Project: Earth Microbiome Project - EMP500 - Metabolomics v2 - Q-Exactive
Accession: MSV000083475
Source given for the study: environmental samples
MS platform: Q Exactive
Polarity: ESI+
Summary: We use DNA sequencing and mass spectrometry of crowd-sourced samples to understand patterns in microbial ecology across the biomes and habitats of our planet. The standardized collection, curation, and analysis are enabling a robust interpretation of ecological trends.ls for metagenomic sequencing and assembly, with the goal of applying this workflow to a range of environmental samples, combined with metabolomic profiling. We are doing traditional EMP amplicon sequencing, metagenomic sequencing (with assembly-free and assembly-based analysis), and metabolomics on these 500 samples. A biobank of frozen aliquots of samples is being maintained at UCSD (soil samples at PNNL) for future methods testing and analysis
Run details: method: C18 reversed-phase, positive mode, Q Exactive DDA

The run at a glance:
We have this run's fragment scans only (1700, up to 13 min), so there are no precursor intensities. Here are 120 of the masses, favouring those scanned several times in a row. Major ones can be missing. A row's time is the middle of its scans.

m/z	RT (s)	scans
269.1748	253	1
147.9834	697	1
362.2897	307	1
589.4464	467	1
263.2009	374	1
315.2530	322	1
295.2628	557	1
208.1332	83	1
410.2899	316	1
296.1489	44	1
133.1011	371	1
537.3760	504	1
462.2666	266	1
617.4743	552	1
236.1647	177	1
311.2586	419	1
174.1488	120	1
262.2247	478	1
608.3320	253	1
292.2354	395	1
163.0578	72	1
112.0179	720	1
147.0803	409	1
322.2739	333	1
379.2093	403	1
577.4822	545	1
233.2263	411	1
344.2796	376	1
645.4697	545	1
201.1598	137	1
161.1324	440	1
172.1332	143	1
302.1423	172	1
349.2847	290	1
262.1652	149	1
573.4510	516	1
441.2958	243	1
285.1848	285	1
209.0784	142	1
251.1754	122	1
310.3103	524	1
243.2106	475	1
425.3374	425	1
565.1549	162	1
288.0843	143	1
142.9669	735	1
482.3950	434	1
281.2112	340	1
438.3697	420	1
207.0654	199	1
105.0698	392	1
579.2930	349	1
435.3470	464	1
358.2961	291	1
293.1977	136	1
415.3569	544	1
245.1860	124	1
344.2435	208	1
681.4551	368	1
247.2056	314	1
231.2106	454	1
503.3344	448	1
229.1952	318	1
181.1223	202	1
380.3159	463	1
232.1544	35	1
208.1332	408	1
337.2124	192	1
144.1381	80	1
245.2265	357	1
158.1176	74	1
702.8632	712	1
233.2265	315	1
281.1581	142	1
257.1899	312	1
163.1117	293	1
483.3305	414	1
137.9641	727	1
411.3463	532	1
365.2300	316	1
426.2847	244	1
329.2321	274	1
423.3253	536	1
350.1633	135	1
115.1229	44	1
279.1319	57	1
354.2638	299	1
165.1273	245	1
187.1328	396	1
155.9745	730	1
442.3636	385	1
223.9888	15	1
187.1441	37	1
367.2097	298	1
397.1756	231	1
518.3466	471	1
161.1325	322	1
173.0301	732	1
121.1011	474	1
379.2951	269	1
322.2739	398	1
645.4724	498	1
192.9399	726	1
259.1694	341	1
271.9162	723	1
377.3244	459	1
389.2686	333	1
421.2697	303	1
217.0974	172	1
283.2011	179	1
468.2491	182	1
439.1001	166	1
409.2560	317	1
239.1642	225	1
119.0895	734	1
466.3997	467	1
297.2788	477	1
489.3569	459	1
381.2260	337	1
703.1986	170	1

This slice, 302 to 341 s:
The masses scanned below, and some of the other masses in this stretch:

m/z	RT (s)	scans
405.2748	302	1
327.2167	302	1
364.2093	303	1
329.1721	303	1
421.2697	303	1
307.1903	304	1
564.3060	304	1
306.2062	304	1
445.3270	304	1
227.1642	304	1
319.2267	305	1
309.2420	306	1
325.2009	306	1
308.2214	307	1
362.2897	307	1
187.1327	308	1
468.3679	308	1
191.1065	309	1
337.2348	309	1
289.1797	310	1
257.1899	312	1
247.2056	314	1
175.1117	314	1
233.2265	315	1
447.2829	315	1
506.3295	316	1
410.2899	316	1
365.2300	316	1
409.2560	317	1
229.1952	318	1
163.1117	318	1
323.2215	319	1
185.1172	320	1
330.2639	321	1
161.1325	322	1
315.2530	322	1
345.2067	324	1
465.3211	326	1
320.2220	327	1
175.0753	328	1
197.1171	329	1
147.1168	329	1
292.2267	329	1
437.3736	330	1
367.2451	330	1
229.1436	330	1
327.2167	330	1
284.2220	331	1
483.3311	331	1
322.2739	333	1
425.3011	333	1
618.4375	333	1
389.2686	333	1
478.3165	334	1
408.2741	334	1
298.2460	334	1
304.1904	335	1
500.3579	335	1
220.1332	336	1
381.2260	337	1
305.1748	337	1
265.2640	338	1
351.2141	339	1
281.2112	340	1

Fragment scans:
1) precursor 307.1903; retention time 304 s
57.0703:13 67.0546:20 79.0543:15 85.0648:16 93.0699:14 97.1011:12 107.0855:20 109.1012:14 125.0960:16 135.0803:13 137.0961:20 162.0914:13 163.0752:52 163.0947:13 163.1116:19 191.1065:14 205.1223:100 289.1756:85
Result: Ion formula C18H27O4+; adduct and structure open.
Peaks: 57.0703 C4H9+; 67.0546 C5H7+; 79.0543 C6H7+; 85.0648 C5H9O+; 93.0699 C7H9+; 97.1011 C7H13+; 107.0855 C8H11+; 109.1012 C8H13+ (loss of C10H14O4); 125.0960 C8H13O+ (loss of C10H14O3); 135.0803 C9H11O+ (loss of C9H16O3); 137.0961 C9H13O+ (loss of C9H14O3); 163.0752 C10H11O2+ (loss of C8H16O2); 163.1116 C11H15O+ (loss of C7H12O3); 191.1065 C12H15O2+ (loss of C6H12O2); 205.1223 C13H17O2+ (loss of C5H10O2)

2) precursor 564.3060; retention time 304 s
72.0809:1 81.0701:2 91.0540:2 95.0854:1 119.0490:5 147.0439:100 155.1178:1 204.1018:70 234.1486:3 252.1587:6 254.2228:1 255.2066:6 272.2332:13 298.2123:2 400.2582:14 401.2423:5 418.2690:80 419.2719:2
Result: Tentative composition C32H42N3O6+.
Peaks: 119.0490 C8H7O+; 147.0439 C9H7O2+; 204.1018 C12H14NO2+; 252.1587 C14H22NO3+; 255.2066 C14H27N2O2+; 272.2332 C14H30N3O2+; 400.2582 C23H34N3O3+ (loss of C9H8O3); 401.2423 C23H33N2O4+ (loss of C9H9NO2); 418.2690 C23H36N3O4+ (loss of C9H6O2)

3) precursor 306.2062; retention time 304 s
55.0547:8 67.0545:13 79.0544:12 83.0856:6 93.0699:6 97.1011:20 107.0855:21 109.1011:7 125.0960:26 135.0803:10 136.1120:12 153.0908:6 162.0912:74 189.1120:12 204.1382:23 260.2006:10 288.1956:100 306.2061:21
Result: Likely formula C18H27NO3 ([M+H]+, ion C18H28NO3+).
Peaks: 55.0547 C4H7+; 67.0545 C5H7+; 79.0544 C6H7+; 83.0856 C6H11+; 93.0699 C7H9+; 97.1011 C7H13+; 107.0855 C8H11+ (loss of C10H17NO3); 109.1011 C8H13+ (loss of C10H15NO3); 125.0960 C8H13O+ (loss of C10H15NO2); 135.0803 C9H11O+ (loss of C9H17NO2); 136.1120 C9H14N+ (loss of C9H14O3); 153.0908 C9H13O2+ (loss of C9H15NO); 162.0912 C10H12NO+ (loss of C8H16O2); 204.1382 C13H18NO+ (loss of C5H10O2); 260.2006 C17H26NO+ (loss of CH2O2); 288.1956 C18H26NO2+ (loss of H2O); 306.2061 C18H28NO3+ precursor

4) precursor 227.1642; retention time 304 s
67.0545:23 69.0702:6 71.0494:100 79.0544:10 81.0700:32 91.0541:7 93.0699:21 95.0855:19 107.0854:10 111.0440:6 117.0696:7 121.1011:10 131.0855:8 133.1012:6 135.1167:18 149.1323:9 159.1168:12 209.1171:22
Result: Ion formula C13H23O3+; adduct and structure open.
Peaks: 67.0545 C5H7+ (loss of C8H16O3); 69.0702 C5H9+ (loss of C8H14O3); 71.0494 C4H7O+ (loss of C9H16O2); 79.0544 C6H7+ (loss of C7H16O3); 81.0700 C6H9+ (loss of C7H14O3); 91.0541 C7H7+; 93.0699 C7H9+ (loss of C6H14O3); 95.0855 C7H11+ (loss of C6H12O3); 107.0854 C8H11+ (loss of C5H12O3); 111.0440 C6H7O2+ (loss of C7H16O); 117.0696 C9H9+; 131.0855 C10H11+; 135.1167 C10H15+ (loss of C3H8O3); 149.1323 C11H17+ (loss of C2H6O3); 159.1168 C12H15+

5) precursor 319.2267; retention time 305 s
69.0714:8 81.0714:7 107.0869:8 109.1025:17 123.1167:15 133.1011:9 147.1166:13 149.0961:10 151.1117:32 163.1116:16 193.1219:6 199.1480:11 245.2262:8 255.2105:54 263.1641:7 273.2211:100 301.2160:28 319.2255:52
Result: Ion formula C20H31O3+; adduct and structure open.
Peaks: 123.1167 C9H15+ (loss of C11H16O3); 147.1166 C11H15+ (loss of C9H16O3); 149.0961 C10H13O+ (loss of C10H18O2); 151.1117 C10H15O+ (loss of C10H16O2); 163.1116 C11H15O+ (loss of C9H16O2); 193.1219 C12H17O2+ (loss of C8H14O); 199.1480 C15H19+ (loss of C5H12O3); 245.2262 C18H29+ (loss of C2H2O3); 255.2105 C19H27+ (loss of CH2O2 + H2O); 263.1641 C16H23O3+ (loss of C4H8); 273.2211 C19H29O+ (loss of CH2O2); 301.2160 C20H29O2+ (loss of H2O); 319.2255 C20H31O3+ precursor

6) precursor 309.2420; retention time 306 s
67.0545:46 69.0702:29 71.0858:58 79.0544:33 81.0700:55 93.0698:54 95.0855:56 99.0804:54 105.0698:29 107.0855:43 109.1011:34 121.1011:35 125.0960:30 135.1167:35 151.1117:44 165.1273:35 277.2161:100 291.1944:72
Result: Ion formula C19H33O3+; adduct and structure open.
Peaks: 67.0545 C5H7+; 69.0702 C5H9+; 71.0858 C5H11+; 79.0544 C6H7+; 81.0700 C6H9+; 93.0698 C7H9+; 95.0855 C7H11+; 99.0804 C6H11O+; 105.0698 C8H9+; 107.0855 C8H11+; 109.1011 C8H13+; 125.0960 C8H13O+ (loss of C11H20O2); 135.1167 C10H15+ (loss of C9H18O3); 151.1117 C10H15O+ (loss of C9H18O2); 165.1273 C11H17O+ (loss of C8H16O2); 277.2161 C18H29O2+ (loss of CH4O)

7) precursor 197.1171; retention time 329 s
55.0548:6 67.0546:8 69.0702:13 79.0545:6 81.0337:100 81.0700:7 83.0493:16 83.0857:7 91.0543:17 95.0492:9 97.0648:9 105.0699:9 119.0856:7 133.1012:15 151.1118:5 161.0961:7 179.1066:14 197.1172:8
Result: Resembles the [M+H-H2O]+ spectrum of Dihydrojasmonic Acid (CCCCCC1C(=O)CCC1CC(=O)O, m/z 195.1380); the precursor differs by +O -CH2. Ion formula C11H17O3+. The scaffold is a hypothesis.
Peaks: 55.0548 C4H7+ (loss of C7H10O3); 67.0546 C5H7+ (loss of C6H10O3); 69.0702 C5H9+ (loss of C6H8O3); 79.0545 C6H7+ (loss of C5H10O3); 81.0337 C5H5O+ (loss of C6H12O2); 81.0700 C6H9+ (loss of C5H8O3); 83.0493 C5H7O+ (loss of C6H10O2); 83.0857 C6H11+ (loss of C5H6O3); 91.0543 C7H7+ (loss of C4H10O3); 95.0492 C6H7O+ (loss of C5H10O2); 97.0648 C6H9O+ (loss of C5H8O2); 105.0699 C8H9+ (loss of C3H8O3); 119.0856 C9H11+ (loss of C2H6O3); 151.1118 C10H15O+ (loss of CH2O2); 161.0961 C11H13O+ (loss of 2 H2O); 179.1066 C11H15O2+ (loss of H2O); 197.1172 C11H17O3+ precursor

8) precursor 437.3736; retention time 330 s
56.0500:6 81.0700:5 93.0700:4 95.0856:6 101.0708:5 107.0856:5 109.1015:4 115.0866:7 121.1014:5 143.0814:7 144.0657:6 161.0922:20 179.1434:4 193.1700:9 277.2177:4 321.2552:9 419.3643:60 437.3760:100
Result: Tentative composition C26H49N2O3+.
Peaks: 56.0500 C3H6N+; 81.0700 C6H9+; 93.0700 C7H9+; 95.0856 C7H11+; 101.0708 C4H9N2O+; 107.0856 C8H11+; 109.1015 C8H13+; 115.0866 C5H11N2O+; 143.0814 C6H11N2O2+; 144.0657 C6H10NO3+; 161.0922 C6H13N2O3+; 179.1434 C12H19O+; 193.1700 C12H21N2+; 419.3643 C26H47N2O2+ (loss of H2O); 437.3760 C26H49N2O3+ precursor

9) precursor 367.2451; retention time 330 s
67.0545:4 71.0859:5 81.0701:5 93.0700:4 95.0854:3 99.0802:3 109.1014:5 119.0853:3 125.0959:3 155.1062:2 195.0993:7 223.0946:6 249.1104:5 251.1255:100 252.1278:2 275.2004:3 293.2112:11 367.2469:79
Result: Tentative formulas, best first: C19H36NaO5+ 0.18. Fragments with one fitting formula: 109.1014 C8H13+, 71.0859 C5H11+.

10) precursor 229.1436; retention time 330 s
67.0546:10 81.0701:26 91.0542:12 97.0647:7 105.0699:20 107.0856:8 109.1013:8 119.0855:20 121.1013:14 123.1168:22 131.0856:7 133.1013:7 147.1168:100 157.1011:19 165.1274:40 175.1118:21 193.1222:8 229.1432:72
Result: [M+H]+ of FA 12:2;O2, C12H20O4; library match, given at the level the spectrum supports.
Peaks: 67.0546 C5H7+ (loss of C7H14O4); 81.0701 C6H9+ (loss of C6H12O4); 91.0542 C7H7+; 97.0647 C6H9O+ (loss of C6H12O3); 105.0699 C8H9+; 107.0856 C8H11+ (loss of C4H10O4); 109.1013 C8H13+ (loss of C4H8O4); 119.0855 C9H11+; 123.1168 C9H15+ (loss of C3H6O4); 147.1168 C11H15+; 157.1011 C12H13+; 165.1274 C11H17O+ (loss of CH2O2 + H2O); 175.1118 C12H15O+ (loss of 3 H2O); 193.1222 C12H17O2+ (loss of 2 H2O); 229.1432 C12H21O4+ precursor

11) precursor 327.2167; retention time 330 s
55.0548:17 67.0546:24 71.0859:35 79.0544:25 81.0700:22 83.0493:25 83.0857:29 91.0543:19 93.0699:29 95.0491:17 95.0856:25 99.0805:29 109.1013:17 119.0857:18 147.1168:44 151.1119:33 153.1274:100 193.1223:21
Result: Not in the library, but it fragments like FA 18:3;O offset by +31.9898 = +O2. Likely C18H30O5, observed as [M+H]+. Probably two more oxygens; the site is not known. The link is tentative.
Peaks: 55.0548 C4H7+; 67.0546 C5H7+; 71.0859 C5H11+; 79.0544 C6H7+; 81.0700 C6H9+; 83.0493 C5H7O+; 83.0857 C6H11+; 91.0543 C7H7+; 93.0699 C7H9+; 95.0491 C6H7O+; 95.0856 C7H11+; 99.0805 C6H11O+; 109.1013 C8H13+; 119.0857 C9H11+; 147.1168 C11H15+ (loss of C7H16O5); 151.1119 C10H15O+ (loss of C8H16O4); 153.1274 C10H17O+ (loss of C8H14O4); 193.1223 C12H17O2+ (loss of C6H14O3)

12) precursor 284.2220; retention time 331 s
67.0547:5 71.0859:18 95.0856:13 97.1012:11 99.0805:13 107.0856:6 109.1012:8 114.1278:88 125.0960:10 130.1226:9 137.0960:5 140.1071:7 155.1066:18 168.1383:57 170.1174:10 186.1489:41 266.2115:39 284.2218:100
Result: Ion formula C16H30NO3+; adduct and structure open.
Peaks: 67.0547 C5H7+; 71.0859 C5H11+; 95.0856 C7H11+ (loss of C9H19NO3); 97.1012 C7H13+ (loss of C9H17NO3); 99.0805 C6H11O+ (loss of C10H19NO2); 107.0856 C8H11+ (loss of C8H19NO3); 109.1012 C8H13+ (loss of C8H17NO3); 114.1278 C7H16N+ (loss of C9H14O3); 125.0960 C8H13O+ (loss of C8H17NO2); 130.1226 C7H16NO+ (loss of C9H14O2); 137.0960 C9H13O+ (loss of C7H17NO2); 140.1071 C8H14NO+ (loss of C8H16O2); 155.1066 C9H15O2+ (loss of C7H15NO); 168.1383 C10H18NO+ (loss of C6H12O2); 170.1174 C9H16NO2+ (loss of C7H14O); 186.1489 C10H20NO2+ (loss of C6H10O); 266.2115 C16H28NO2+ (loss of H2O); 284.2218 C16H30NO3+ precursor

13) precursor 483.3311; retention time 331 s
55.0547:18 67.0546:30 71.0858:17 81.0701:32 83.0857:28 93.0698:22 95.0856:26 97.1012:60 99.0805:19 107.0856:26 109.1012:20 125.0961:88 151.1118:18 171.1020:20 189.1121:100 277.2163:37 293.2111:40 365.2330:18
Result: Tentative composition C27H47O7+. This spectrum alone may not be enough to confirm it.
Peaks: 55.0547 C4H7+; 67.0546 C5H7+; 71.0858 C5H11+; 81.0701 C6H9+; 83.0857 C6H11+; 93.0698 C7H9+; 95.0856 C7H11+; 97.1012 C7H13+; 99.0805 C6H11O+; 107.0856 C8H11+; 109.1012 C8H13+; 125.0961 C8H13O+; 151.1118 C10H15O+; 171.1020 C9H15O3+; 189.1121 C9H17O4+; 277.2163 C18H29O2+; 293.2111 C18H29O3+ (loss of C9H18O4); 365.2330 C21H33O5+ (loss of C6H14O2)

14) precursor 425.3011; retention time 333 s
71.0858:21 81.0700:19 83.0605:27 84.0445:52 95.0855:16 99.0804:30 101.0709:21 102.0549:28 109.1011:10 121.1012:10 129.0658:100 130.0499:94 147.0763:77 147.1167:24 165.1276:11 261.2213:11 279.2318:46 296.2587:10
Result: Likely formula C23H40N2O5 ([M+H]+, ion C23H41N2O5+).
Peaks: 71.0858 C5H11+; 81.0700 C6H9+; 83.0605 C4H7N2+; 84.0445 C4H6NO+; 95.0855 C7H11+; 99.0804 C6H11O+; 101.0709 C4H9N2O+; 102.0549 C4H8NO2+; 109.1011 C8H13+; 129.0658 C5H9N2O2+; 130.0499 C5H8NO3+; 147.0763 C5H11N2O3+; 147.1167 C11H15+; 165.1276 C11H17O+; 261.2213 C18H29O+ (loss of C5H12N2O4); 279.2318 C18H31O2+ (loss of C5H10N2O3); 296.2587 C18H34NO2+ (loss of C5H7NO3)

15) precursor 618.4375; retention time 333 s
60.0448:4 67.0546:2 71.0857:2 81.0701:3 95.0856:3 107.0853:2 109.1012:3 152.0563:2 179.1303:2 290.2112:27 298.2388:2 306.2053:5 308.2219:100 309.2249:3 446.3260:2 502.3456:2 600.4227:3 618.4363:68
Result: Tentative formulas, best first: C36H60NO7+ 0.36.

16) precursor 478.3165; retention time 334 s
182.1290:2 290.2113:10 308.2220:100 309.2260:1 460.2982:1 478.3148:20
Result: Tentative composition C27H44NO6+.
Peaks: 290.2113 C18H28NO2+ (loss of C9H16O4); 308.2220 C18H30NO3+ (loss of C9H14O3); 478.3148 C27H44NO6+ precursor

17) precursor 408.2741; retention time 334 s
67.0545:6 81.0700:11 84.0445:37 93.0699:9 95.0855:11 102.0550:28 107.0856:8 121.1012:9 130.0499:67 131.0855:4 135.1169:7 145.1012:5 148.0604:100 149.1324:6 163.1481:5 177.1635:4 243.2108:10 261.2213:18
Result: Elutes with scan 14, and the two masses fit one molecule, C23H40N2O5, as [M+H]+ there and [M+H-NH3]+ here. That would make the ion C23H38NO5+.
Peaks: 67.0545 C5H7+; 81.0700 C6H9+; 84.0445 C4H6NO+; 93.0699 C7H9+; 95.0855 C7H11+; 102.0550 C4H8NO2+; 107.0856 C8H11+; 130.0499 C5H8NO3+; 131.0855 C10H11+; 135.1169 C10H15+; 145.1012 C11H13+; 148.0604 C5H10NO4+; 149.1324 C11H17+; 163.1481 C12H19+; 177.1635 C13H21+; 243.2108 C18H27+ (loss of C5H11NO5); 261.2213 C18H29O+ (loss of C5H9NO4)

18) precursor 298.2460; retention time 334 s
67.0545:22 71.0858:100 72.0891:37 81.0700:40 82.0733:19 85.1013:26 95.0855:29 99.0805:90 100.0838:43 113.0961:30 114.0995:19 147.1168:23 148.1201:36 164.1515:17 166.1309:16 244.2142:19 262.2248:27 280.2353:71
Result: Tentative composition C18H33O3+. The selected precursor is its M+1 isotope peak.

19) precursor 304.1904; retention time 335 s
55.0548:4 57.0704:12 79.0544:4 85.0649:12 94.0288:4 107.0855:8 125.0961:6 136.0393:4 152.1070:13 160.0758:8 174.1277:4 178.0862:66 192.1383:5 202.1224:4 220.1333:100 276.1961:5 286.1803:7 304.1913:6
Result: Ion formula C18H26NO3+; adduct and structure open.
Peaks: 55.0548 C4H7+; 57.0704 C4H9+; 79.0544 C6H7+; 85.0649 C5H9O+; 94.0288 C5H4NO+; 107.0855 C8H11+ (loss of C10H15NO3); 125.0961 C8H13O+ (loss of C10H13NO2); 152.1070 C9H14NO+ (loss of C9H12O2); 160.0758 C10H10NO+ (loss of C8H16O2); 178.0862 C10H12NO2+ (loss of C8H14O); 192.1383 C12H18NO+ (loss of C6H8O2); 220.1333 C13H18NO2+ (loss of C5H8O); 276.1961 C17H26NO2+ (loss of CO); 286.1803 C18H24NO2+ (loss of H2O); 304.1913 C18H26NO3+ precursor

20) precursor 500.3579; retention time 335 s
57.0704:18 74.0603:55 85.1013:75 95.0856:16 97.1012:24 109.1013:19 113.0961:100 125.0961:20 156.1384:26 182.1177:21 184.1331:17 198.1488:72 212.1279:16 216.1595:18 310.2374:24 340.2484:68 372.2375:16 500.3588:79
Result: Tentative composition C27H50NO7+.
Peaks: 57.0704 C4H9+; 74.0603 C3H8NO+; 85.1013 C6H13+; 95.0856 C7H11+; 97.1012 C7H13+; 109.1013 C8H13+; 113.0961 C7H13O+; 125.0961 C8H13O+; 156.1384 C9H18NO+; 182.1177 C10H16NO2+; 184.1331 C10H18NO2+; 198.1488 C11H20NO2+; 212.1279 C11H18NO3+; 216.1595 C11H22NO3+; 310.2374 C18H32NO3+ (loss of C9H18O4); 340.2484 C19H34NO4+ (loss of C8H16O3); 372.2375 C19H34NO6+ (loss of C8H16O); 500.3588 C27H50NO7+ precursor

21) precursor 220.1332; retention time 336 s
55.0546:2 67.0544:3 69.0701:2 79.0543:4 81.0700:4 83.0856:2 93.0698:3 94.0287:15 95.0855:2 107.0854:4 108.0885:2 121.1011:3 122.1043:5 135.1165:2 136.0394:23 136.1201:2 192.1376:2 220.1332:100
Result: Likely formula C13H17NO2 ([M+H]+, ion C13H18NO2+).
Peaks: 55.0546 C4H7+ (loss of C9H11NO2); 67.0544 C5H7+ (loss of C8H11NO2); 69.0701 C5H9+ (loss of C8H9NO2); 79.0543 C6H7+ (loss of C7H11NO2); 81.0700 C6H9+ (loss of C7H9NO2); 83.0856 C6H11+ (loss of C7H7NO2); 93.0698 C7H9+ (loss of C6H9NO2); 94.0287 C5H4NO+ (loss of C8H14O); 95.0855 C7H11+ (loss of C6H7NO2); 107.0854 C8H11+ (loss of C5H7NO2); 135.1165 C10H15+ (loss of C3H3NO2); 136.0394 C7H6NO2+ (loss of C6H12); 192.1376 C12H18NO+ (loss of CO); 220.1332 C13H18NO2+ precursor

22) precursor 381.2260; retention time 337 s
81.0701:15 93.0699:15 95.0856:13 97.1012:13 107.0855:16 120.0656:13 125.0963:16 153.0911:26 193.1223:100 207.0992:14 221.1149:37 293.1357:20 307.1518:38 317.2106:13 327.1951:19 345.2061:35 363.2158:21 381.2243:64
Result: Precursor loses H2O to 363.2158, 3 H2O to 327.1951, CH2O2 + H2O to 317.2106. Fragments with one fitting formula: 153.0911 C9H13O2+, 125.0963 C8H13O+, 120.0656 C4H10NO3+, 107.0855 C8H11+, 97.1012 C7H13+, 95.0856 C7H11+, 93.0699 C7H9+, 81.0701 C6H9+.

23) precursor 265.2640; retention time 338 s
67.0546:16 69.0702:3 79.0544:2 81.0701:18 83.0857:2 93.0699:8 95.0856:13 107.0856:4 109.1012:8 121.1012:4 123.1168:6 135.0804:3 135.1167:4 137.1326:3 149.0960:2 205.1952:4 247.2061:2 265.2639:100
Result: Tentative formulas, best first: C17H33N2+ 0.53. Assuming C17H33N2+: assigned product ions: 205.1952 C15H25+, 137.1326 C10H17+, 135.1167 C10H15+, 123.1168 C9H15+, 109.1012 C8H13+, 107.0856 C8H11+, 95.0856 C7H11+, 93.0699 C7H9+, 83.0857 C6H11+, 81.0701 C6H9+, 79.0544 C6H7+, 69.0702 C5H9+, 67.0546 C5H7+.

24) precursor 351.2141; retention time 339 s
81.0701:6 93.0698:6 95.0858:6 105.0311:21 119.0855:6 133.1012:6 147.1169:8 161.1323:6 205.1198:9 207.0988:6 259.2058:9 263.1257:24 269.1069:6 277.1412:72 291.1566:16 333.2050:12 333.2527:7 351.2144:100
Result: Tentative composition C18H32NaO5+. This spectrum alone may not be enough to confirm it.
Peaks: 81.0701 C6H9+; 93.0698 C7H9+; 95.0858 C7H11+; 105.0311 C5H6NaO+; 119.0855 C9H11+; 147.1169 C11H15+; 161.1323 C12H17+; 205.1198 C11H18NaO2+ (loss of C7H14O3); 207.0988 C10H16NaO3+ (loss of C8H16O2); 259.2058 C18H27O+; 263.1257 C13H20NaO4+ (loss of C5H12O); 277.1412 C14H22NaO4+ (loss of C4H10O); 291.1566 C15H24NaO4+ (loss of C3H8O); 351.2144 C18H32NaO5+ precursor

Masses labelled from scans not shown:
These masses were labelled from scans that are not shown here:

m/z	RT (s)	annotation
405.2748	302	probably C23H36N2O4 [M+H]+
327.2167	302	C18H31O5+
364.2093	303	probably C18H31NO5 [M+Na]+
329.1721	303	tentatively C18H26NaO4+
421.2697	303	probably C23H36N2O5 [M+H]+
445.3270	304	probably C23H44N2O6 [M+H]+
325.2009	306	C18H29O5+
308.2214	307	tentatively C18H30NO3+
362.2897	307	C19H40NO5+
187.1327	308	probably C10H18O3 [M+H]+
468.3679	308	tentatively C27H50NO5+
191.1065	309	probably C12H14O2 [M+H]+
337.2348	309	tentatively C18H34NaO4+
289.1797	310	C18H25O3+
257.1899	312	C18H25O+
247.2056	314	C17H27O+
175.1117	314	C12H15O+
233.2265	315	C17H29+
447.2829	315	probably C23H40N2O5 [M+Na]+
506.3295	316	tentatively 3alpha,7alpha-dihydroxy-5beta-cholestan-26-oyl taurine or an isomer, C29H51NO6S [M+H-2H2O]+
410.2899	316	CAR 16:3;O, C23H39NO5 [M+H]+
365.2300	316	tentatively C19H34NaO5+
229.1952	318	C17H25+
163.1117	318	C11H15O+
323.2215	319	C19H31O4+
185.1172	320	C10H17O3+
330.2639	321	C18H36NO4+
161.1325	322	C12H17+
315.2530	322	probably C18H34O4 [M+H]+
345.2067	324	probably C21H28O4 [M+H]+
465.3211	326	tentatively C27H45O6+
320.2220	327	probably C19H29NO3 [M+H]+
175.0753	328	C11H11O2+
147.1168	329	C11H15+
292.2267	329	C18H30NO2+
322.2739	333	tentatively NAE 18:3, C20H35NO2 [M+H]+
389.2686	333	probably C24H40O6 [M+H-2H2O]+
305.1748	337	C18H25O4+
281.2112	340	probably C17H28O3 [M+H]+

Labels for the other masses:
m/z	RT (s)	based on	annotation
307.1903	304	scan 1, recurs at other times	C18H27O4+ (perhaps background, or a peak's tail)
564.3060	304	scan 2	tentatively C32H42N3O6+
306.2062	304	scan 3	probably C18H27NO3 [M+H]+
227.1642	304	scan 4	C13H23O3+
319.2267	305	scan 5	C20H31O3+
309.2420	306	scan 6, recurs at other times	C19H33O3+ (perhaps background, or a peak's tail)
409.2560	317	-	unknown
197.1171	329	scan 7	C11H17O3+
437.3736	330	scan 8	tentatively C26H49N2O3+
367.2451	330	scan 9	unknown
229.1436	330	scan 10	putatively FA 12:2;O2, C12H20O4 [M+H]+
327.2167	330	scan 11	probably C18H30O5 [M+H]+
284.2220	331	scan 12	C16H30NO3+
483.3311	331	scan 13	tentatively C27H47O7+
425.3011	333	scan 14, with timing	probably [M+NH4]+ of the molecule that gives 408.2741 (C23H37NO5)
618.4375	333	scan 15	unknown
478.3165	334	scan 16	tentatively C27H44NO6+
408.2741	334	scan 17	probably C23H37NO5 [M+H]+
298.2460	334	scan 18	perhaps an isotope peak of C18H33O3+
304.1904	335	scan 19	C18H26NO3+
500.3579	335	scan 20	tentatively C27H50NO7+
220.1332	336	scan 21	probably C13H17NO2 [M+H]+
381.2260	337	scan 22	unknown
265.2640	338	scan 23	unknown
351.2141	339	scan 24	tentatively C18H32NaO5+

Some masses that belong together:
- At 334 s, 2 masses probably come from one molecule, C23H37NO5: 408.2741 [M+H]+ and 425.3011 [M+NH4]+.